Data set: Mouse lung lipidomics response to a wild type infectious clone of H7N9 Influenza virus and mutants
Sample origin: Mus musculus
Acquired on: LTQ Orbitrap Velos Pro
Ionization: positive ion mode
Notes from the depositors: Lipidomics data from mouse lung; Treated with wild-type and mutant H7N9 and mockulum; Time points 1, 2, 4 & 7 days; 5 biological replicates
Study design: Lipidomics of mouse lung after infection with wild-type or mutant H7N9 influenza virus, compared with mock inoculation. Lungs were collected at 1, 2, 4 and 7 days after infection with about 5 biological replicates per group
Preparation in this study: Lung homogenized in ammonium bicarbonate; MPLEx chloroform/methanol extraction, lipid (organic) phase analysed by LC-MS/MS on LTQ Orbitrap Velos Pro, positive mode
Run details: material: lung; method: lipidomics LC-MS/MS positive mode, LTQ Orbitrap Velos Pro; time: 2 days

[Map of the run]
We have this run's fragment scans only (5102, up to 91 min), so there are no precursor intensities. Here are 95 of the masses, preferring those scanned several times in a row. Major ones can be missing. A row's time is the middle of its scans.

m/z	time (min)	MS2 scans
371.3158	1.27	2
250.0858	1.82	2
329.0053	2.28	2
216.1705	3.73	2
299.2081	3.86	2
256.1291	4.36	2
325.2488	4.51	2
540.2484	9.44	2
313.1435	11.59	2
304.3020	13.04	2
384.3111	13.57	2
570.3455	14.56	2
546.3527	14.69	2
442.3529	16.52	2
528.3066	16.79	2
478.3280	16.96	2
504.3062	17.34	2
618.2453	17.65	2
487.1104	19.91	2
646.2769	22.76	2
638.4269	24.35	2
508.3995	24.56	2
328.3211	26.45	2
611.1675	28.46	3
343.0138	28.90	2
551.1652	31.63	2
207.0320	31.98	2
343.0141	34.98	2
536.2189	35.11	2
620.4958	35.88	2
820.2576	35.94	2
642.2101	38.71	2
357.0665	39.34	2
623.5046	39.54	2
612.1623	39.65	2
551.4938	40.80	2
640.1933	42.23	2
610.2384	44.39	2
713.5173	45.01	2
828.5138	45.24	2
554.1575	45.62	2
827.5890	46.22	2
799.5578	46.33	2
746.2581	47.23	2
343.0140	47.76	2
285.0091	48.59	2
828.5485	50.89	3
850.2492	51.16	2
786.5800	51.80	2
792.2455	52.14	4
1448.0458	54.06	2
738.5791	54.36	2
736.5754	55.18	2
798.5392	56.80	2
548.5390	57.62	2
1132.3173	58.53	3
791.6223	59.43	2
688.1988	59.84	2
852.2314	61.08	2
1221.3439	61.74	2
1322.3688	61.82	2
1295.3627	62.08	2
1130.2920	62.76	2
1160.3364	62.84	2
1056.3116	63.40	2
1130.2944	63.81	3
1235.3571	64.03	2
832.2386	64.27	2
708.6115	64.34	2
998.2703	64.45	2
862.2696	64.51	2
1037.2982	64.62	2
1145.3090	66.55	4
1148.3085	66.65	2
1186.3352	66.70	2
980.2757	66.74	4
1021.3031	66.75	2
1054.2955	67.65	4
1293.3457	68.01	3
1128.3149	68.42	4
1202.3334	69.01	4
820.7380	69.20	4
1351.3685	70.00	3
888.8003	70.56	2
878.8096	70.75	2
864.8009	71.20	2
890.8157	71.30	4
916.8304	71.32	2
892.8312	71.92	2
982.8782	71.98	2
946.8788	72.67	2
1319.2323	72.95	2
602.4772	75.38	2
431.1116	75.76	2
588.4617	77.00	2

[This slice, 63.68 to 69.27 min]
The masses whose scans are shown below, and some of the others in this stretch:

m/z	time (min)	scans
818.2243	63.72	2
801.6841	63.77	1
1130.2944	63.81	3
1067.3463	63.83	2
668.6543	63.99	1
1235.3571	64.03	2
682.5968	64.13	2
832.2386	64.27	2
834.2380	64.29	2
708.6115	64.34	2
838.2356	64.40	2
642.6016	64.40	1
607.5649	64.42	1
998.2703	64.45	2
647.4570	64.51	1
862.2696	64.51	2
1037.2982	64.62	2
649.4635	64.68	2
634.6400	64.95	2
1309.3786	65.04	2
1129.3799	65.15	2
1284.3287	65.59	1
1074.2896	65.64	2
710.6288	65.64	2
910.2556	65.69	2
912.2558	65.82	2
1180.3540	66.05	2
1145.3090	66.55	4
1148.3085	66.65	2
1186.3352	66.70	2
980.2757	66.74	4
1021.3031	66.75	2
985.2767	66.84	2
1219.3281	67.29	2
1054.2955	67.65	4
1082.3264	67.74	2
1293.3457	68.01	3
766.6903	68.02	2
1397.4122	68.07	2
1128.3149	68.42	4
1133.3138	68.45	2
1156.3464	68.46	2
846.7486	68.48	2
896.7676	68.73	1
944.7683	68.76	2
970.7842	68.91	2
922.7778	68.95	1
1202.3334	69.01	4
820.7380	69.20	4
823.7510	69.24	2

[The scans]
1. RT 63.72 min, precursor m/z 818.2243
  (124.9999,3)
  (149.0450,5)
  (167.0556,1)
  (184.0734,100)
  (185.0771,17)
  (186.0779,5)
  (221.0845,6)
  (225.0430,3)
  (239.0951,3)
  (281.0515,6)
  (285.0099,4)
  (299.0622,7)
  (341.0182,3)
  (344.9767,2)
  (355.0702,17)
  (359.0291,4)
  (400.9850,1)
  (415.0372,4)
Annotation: Likely siloxane background ion. (p = 0.95)

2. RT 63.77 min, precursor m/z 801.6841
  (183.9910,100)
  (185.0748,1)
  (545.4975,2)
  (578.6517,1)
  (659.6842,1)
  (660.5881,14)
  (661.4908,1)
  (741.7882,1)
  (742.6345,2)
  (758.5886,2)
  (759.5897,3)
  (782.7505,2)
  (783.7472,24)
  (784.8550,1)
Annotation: Best ion formula, uncertain: C46H94N2O6P+. This ion alone may not settle the call.

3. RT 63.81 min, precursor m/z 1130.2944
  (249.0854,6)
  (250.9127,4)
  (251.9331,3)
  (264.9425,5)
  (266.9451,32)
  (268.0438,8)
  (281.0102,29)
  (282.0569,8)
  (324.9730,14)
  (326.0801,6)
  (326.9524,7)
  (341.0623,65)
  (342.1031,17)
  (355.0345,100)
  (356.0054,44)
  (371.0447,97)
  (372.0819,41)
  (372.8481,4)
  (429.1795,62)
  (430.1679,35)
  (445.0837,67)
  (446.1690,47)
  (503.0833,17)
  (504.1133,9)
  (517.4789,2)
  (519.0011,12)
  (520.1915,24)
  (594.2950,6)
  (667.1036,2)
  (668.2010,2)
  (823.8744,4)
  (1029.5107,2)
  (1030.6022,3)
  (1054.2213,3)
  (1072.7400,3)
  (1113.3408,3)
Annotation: Likely siloxane background ion. This scan alone may not settle the call. (p = 0.93)

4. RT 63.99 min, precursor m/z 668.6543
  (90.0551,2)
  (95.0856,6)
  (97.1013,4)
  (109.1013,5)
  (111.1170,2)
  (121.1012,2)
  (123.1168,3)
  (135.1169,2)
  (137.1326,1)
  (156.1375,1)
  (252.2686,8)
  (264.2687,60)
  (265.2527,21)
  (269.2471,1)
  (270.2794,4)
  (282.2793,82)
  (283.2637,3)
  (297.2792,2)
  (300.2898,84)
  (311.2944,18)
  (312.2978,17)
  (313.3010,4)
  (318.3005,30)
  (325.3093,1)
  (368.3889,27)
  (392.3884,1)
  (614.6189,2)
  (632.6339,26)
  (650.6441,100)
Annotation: Tentatively the lipid Cer 42:0;O3 (C42H85NO4, [M+H]+). (p = 0.56).
Peak assignments: 95.0856 C7H11+ | 97.1013 C7H13+ | 109.1013 C8H13+ | 252.2686 C17H34N+ | 264.2687 C18H34N+ | 265.2527 C18H33O+ | 282.2793 C18H36NO+ | 300.2898 C18H38NO2+ | 311.2944 C20H39O2+ | 318.3005 C18H40NO3+ | 368.3889 C24H50NO+ | 632.6339 C42H82NO2+ (loss of 2 H2O) | 650.6441 C42H84NO3+ (loss of H2O)

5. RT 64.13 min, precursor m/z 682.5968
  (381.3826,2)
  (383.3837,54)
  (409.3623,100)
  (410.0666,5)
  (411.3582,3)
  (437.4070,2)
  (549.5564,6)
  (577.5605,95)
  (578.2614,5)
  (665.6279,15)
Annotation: Ion formula C41H80NO6+; adduct and structure open. This scan alone may not settle the call. Much of the strong signal is not assigned to this ion.

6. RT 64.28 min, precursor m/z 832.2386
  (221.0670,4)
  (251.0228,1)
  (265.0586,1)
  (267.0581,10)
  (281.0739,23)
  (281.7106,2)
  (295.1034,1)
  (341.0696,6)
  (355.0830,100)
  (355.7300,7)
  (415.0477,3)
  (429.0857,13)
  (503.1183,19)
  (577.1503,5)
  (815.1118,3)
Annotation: Likely siloxane background ion. This scan alone may not settle the call. (p = 0.93)

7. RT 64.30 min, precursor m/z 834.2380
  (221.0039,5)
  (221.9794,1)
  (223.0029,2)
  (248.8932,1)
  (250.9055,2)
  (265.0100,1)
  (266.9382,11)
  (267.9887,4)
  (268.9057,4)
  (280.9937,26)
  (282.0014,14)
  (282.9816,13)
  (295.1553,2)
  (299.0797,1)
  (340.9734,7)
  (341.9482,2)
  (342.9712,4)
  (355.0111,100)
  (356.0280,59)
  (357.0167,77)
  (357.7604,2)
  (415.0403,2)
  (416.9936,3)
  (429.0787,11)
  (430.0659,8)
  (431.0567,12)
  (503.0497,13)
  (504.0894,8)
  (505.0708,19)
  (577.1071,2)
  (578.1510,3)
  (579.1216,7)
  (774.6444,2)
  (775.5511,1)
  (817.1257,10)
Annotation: Likely siloxane background ion. This scan alone may not settle the call. (p = 0.93)

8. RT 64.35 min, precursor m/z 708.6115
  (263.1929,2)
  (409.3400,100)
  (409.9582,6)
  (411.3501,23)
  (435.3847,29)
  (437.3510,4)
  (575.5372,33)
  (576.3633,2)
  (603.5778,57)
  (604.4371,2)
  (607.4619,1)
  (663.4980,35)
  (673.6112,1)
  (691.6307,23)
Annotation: Ion formula C43H82NO6+; adduct and structure open. This scan alone may not settle the call.

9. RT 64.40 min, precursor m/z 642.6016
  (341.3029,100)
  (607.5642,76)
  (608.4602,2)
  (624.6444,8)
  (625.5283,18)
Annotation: The fragments point to diacylglycerol: DG 18:0_18:0, C39H76O5, [M+NH4]+.
Peak assignments: 607.5642 C39H75O4+ (loss of H2O + NH3)

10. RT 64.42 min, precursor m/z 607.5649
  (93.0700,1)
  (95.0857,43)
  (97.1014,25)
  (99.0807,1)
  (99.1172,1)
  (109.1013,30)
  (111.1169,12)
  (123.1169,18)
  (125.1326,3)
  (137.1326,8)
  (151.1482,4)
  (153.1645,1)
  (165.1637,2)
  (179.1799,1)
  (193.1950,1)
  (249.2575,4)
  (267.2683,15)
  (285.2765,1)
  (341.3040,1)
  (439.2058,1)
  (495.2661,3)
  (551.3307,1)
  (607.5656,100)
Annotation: Ion formula C39H75O4+; adduct and structure open. (p = 1.00). Class: Glycerolipids.
Peak assignments: 95.0857 C7H11+ | 97.1014 C7H13+ | 109.1013 C8H13+ | 111.1169 C8H15+ | 123.1169 C9H15+ | 125.1326 C9H17+ | 137.1326 C10H17+ | 151.1482 C11H19+ | 165.1637 C12H21+ | 249.2575 C18H33+ | 267.2683 C18H35O+ | 607.5656 C39H75O4+ precursor

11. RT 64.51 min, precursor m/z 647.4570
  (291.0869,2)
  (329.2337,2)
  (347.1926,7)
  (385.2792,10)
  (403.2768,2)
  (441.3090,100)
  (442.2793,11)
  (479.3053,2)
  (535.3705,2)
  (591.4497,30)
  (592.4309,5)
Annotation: Ion formula C42H64O3P+; adduct and structure open. This scan alone may not settle the call.

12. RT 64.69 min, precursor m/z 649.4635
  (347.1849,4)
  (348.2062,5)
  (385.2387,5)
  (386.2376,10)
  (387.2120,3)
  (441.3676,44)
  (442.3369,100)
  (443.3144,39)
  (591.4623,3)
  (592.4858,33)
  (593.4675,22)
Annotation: Best ion formula, uncertain: C42H64O3P+. The selected precursor is its M+2 isotope peak.

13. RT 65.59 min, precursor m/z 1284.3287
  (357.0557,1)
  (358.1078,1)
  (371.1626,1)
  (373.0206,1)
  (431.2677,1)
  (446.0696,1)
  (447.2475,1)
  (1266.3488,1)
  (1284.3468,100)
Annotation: Best ion formula, uncertain: C63H58Cl2N9O17+. The selected precursor is its M+2 isotope peak. (p = 0.62)

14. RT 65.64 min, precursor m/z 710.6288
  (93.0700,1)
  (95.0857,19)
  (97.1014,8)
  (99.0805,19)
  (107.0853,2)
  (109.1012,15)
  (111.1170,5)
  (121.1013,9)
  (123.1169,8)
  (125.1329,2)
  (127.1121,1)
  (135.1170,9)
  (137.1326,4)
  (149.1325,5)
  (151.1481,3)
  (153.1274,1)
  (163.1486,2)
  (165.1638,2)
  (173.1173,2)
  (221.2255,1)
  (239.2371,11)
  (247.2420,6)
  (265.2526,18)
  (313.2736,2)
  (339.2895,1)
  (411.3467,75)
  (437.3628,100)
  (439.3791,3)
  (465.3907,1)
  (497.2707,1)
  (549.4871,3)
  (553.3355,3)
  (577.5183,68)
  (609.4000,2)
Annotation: triacylglycerol; TG 40:1; C43H80O6; [M+NH4]+. Sum composition; the individual chains are not resolved.
Peak assignments: 95.0857 C7H11+ | 97.1014 C7H13+ | 99.0805 C6H11O+ | 109.1012 C8H13+ | 111.1170 C8H15+ | 121.1013 C9H13+ | 123.1169 C9H15+ | 135.1170 C10H15+ | 137.1326 C10H17+ | 149.1325 C11H17+ | 239.2371 C16H31O+ | 247.2420 C18H31+ | 265.2526 C18H33O+ | 411.3467 C25H47O4+ | 437.3628 C27H49O4+ | 577.5183 C37H69O4+

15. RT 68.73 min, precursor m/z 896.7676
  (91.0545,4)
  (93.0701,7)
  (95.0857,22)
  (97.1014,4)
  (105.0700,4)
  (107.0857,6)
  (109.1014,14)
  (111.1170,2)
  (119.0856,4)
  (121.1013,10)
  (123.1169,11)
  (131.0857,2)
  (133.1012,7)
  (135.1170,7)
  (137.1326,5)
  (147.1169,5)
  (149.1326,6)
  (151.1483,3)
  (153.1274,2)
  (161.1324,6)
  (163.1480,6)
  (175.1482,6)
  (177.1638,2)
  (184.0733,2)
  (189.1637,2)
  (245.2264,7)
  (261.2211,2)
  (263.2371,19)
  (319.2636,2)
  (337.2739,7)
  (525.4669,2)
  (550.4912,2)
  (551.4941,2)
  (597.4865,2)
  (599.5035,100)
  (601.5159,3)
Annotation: Lipid: TG 54:6 (C57H98O6, [M+NH4]+).
Peak assignments: 93.0701 C7H9+ | 95.0857 C7H11+ | 107.0857 C8H11+ | 109.1014 C8H13+ | 119.0856 C9H11+ | 121.1013 C9H13+ | 123.1169 C9H15+ | 133.1012 C10H13+ | 135.1170 C10H15+ | 137.1326 C10H17+ | 147.1169 C11H15+ | 149.1326 C11H17+ | 161.1324 C12H17+ | 163.1480 C12H19+ | 175.1482 C13H19+ | 245.2264 C18H29+ | 263.2371 C18H31O+ | 337.2739 C21H37O3+ | 599.5035 C39H67O4+

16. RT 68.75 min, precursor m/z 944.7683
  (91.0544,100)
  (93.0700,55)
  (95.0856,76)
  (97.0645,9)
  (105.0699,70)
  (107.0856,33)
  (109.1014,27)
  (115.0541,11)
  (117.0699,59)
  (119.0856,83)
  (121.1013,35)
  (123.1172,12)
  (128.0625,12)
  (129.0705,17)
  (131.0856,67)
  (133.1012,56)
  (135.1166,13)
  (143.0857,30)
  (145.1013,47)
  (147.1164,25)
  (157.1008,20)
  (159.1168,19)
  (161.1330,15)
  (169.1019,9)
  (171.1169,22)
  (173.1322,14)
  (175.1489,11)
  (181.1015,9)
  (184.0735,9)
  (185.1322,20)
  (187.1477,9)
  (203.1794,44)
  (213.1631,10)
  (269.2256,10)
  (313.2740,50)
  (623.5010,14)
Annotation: Ion C61H102NO6+, likely [M+NH4]+ of C61H98O6; structure open. (p = 0.98). Class: Glycerolipids.
Peak assignments: 91.0544 C7H7+ | 93.0700 C7H9+ | 95.0856 C7H11+ | 97.0645 C6H9O+ | 105.0699 C8H9+ | 107.0856 C8H11+ | 109.1014 C8H13+ | 115.0541 C9H7+ | 117.0699 C9H9+ | 119.0856 C9H11+ | 121.1013 C9H13+ | 123.1172 C9H15+ | 128.0625 C10H8+• | 129.0705 C10H9+ | 131.0856 C10H11+ | 133.1012 C10H13+ | 135.1166 C10H15+ | 143.0857 C11H11+ | 145.1013 C11H13+ | 147.1164 C11H15+ | 157.1008 C12H13+ | 159.1168 C12H15+ | 161.1330 C12H17+ | 169.1019 C13H13+ | 171.1169 C13H15+ | 173.1322 C13H17+ | 175.1489 C13H19+ | 181.1015 C14H13+ | 185.1322 C14H17+ | 187.1477 C14H19+ | 203.1794 C15H23+ | 213.1631 C16H21+ | 269.2256 C20H29+ | 313.2740 C19H37O3+ | 623.5010 C41H67O4+

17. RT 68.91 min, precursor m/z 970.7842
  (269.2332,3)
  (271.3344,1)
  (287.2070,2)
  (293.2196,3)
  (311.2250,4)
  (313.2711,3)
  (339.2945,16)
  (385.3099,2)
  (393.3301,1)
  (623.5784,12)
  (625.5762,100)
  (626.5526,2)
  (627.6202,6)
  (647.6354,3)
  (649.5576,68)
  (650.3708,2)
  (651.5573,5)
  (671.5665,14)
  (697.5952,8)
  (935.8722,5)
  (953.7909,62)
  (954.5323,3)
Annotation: Best ion formula, uncertain: C63H104NO6+.
Peak assignments: 623.5784 C43H75O2+ | 625.5762 C39H77O5+ | 649.5576 C44H73O3+ | 651.5573 C40H75O6+ | 671.5665 C46H73NO2+•

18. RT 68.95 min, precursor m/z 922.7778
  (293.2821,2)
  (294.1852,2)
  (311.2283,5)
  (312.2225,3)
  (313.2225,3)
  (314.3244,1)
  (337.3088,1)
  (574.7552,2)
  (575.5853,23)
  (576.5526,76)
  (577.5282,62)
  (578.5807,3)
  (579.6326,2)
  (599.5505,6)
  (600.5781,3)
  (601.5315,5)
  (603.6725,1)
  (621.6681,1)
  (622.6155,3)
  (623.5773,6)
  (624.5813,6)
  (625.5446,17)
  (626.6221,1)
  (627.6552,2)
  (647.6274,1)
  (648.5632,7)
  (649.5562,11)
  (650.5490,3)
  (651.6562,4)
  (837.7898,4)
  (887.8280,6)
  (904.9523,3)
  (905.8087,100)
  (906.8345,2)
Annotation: Best ion formula, uncertain: C57H105NNaO6+. This ion alone may not settle the call.

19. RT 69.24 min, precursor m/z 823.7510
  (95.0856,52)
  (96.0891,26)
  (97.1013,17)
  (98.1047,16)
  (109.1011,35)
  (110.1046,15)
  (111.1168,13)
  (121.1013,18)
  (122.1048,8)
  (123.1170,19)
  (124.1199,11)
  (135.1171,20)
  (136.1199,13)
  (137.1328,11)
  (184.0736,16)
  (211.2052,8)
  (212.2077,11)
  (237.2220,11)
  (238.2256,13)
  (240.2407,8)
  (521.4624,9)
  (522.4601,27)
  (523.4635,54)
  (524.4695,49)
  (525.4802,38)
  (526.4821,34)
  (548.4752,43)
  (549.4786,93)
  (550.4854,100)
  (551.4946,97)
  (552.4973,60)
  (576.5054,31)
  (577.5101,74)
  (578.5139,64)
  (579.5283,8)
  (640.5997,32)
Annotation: Best ion formula, uncertain: C50H99N2O6+. (p = 0.58).
Peak assignments: 95.0856 C7H11+ | 97.1013 C7H13+ | 109.1011 C8H13+ | 111.1168 C8H15+ | 121.1013 C9H13+ | 123.1170 C9H15+ | 135.1171 C10H15+ | 137.1328 C10H17+ | 211.2052 C14H27O+ | 237.2220 C16H29O+ | 524.4695 C32H62NO4+ | 526.4821 C32H64NO4+ | 550.4854 C34H64NO4+ | 552.4973 C34H66NO4+ | 578.5139 C36H68NO4+

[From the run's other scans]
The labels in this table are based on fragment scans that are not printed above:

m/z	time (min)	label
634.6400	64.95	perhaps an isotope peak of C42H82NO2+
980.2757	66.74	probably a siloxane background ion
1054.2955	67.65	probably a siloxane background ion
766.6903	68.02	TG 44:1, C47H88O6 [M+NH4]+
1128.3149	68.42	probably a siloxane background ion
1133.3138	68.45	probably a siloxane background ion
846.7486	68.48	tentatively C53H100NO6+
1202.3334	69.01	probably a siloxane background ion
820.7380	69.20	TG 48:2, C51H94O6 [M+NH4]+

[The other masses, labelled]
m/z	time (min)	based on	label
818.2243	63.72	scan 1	probably a siloxane background ion
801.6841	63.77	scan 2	tentatively C46H94N2O6P+
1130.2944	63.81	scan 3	probably a siloxane background ion
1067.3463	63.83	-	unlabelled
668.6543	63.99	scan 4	tentatively Cer 42:0;O3, C42H85NO4 [M+H]+
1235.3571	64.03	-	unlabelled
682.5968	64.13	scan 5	probably C41H80NO6+ (the spectrum may be mixed)
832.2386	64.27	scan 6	probably a siloxane background ion
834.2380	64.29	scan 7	probably a siloxane background ion
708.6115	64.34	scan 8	probably C43H82NO6+
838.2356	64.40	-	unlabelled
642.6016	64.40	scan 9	DG 18:0_18:0, C39H76O5 [M+NH4]+
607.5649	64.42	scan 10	C39H75O4+
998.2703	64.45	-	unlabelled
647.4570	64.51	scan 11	probably C42H64O3P+
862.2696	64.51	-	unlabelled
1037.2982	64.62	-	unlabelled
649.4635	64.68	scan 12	perhaps an isotope peak of C42H64O3P+
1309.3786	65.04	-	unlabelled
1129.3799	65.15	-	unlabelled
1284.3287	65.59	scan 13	perhaps an isotope peak of C63H58Cl2N9O17+
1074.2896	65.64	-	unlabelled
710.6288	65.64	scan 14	TG 40:1, C43H80O6 [M+NH4]+
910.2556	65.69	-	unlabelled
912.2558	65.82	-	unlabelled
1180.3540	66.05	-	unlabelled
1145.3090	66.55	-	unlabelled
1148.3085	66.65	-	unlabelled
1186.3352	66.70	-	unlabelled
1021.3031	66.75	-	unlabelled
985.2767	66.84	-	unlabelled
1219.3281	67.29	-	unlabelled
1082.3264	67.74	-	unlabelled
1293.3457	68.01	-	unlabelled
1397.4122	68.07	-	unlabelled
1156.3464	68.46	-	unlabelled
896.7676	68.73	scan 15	TG 54:6, C57H98O6 [M+NH4]+
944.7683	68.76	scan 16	probably C61H98O6 [M+NH4]+
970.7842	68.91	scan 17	tentatively C63H104NO6+
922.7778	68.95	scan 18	tentatively C57H105NNaO6+
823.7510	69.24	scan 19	tentatively C50H99N2O6+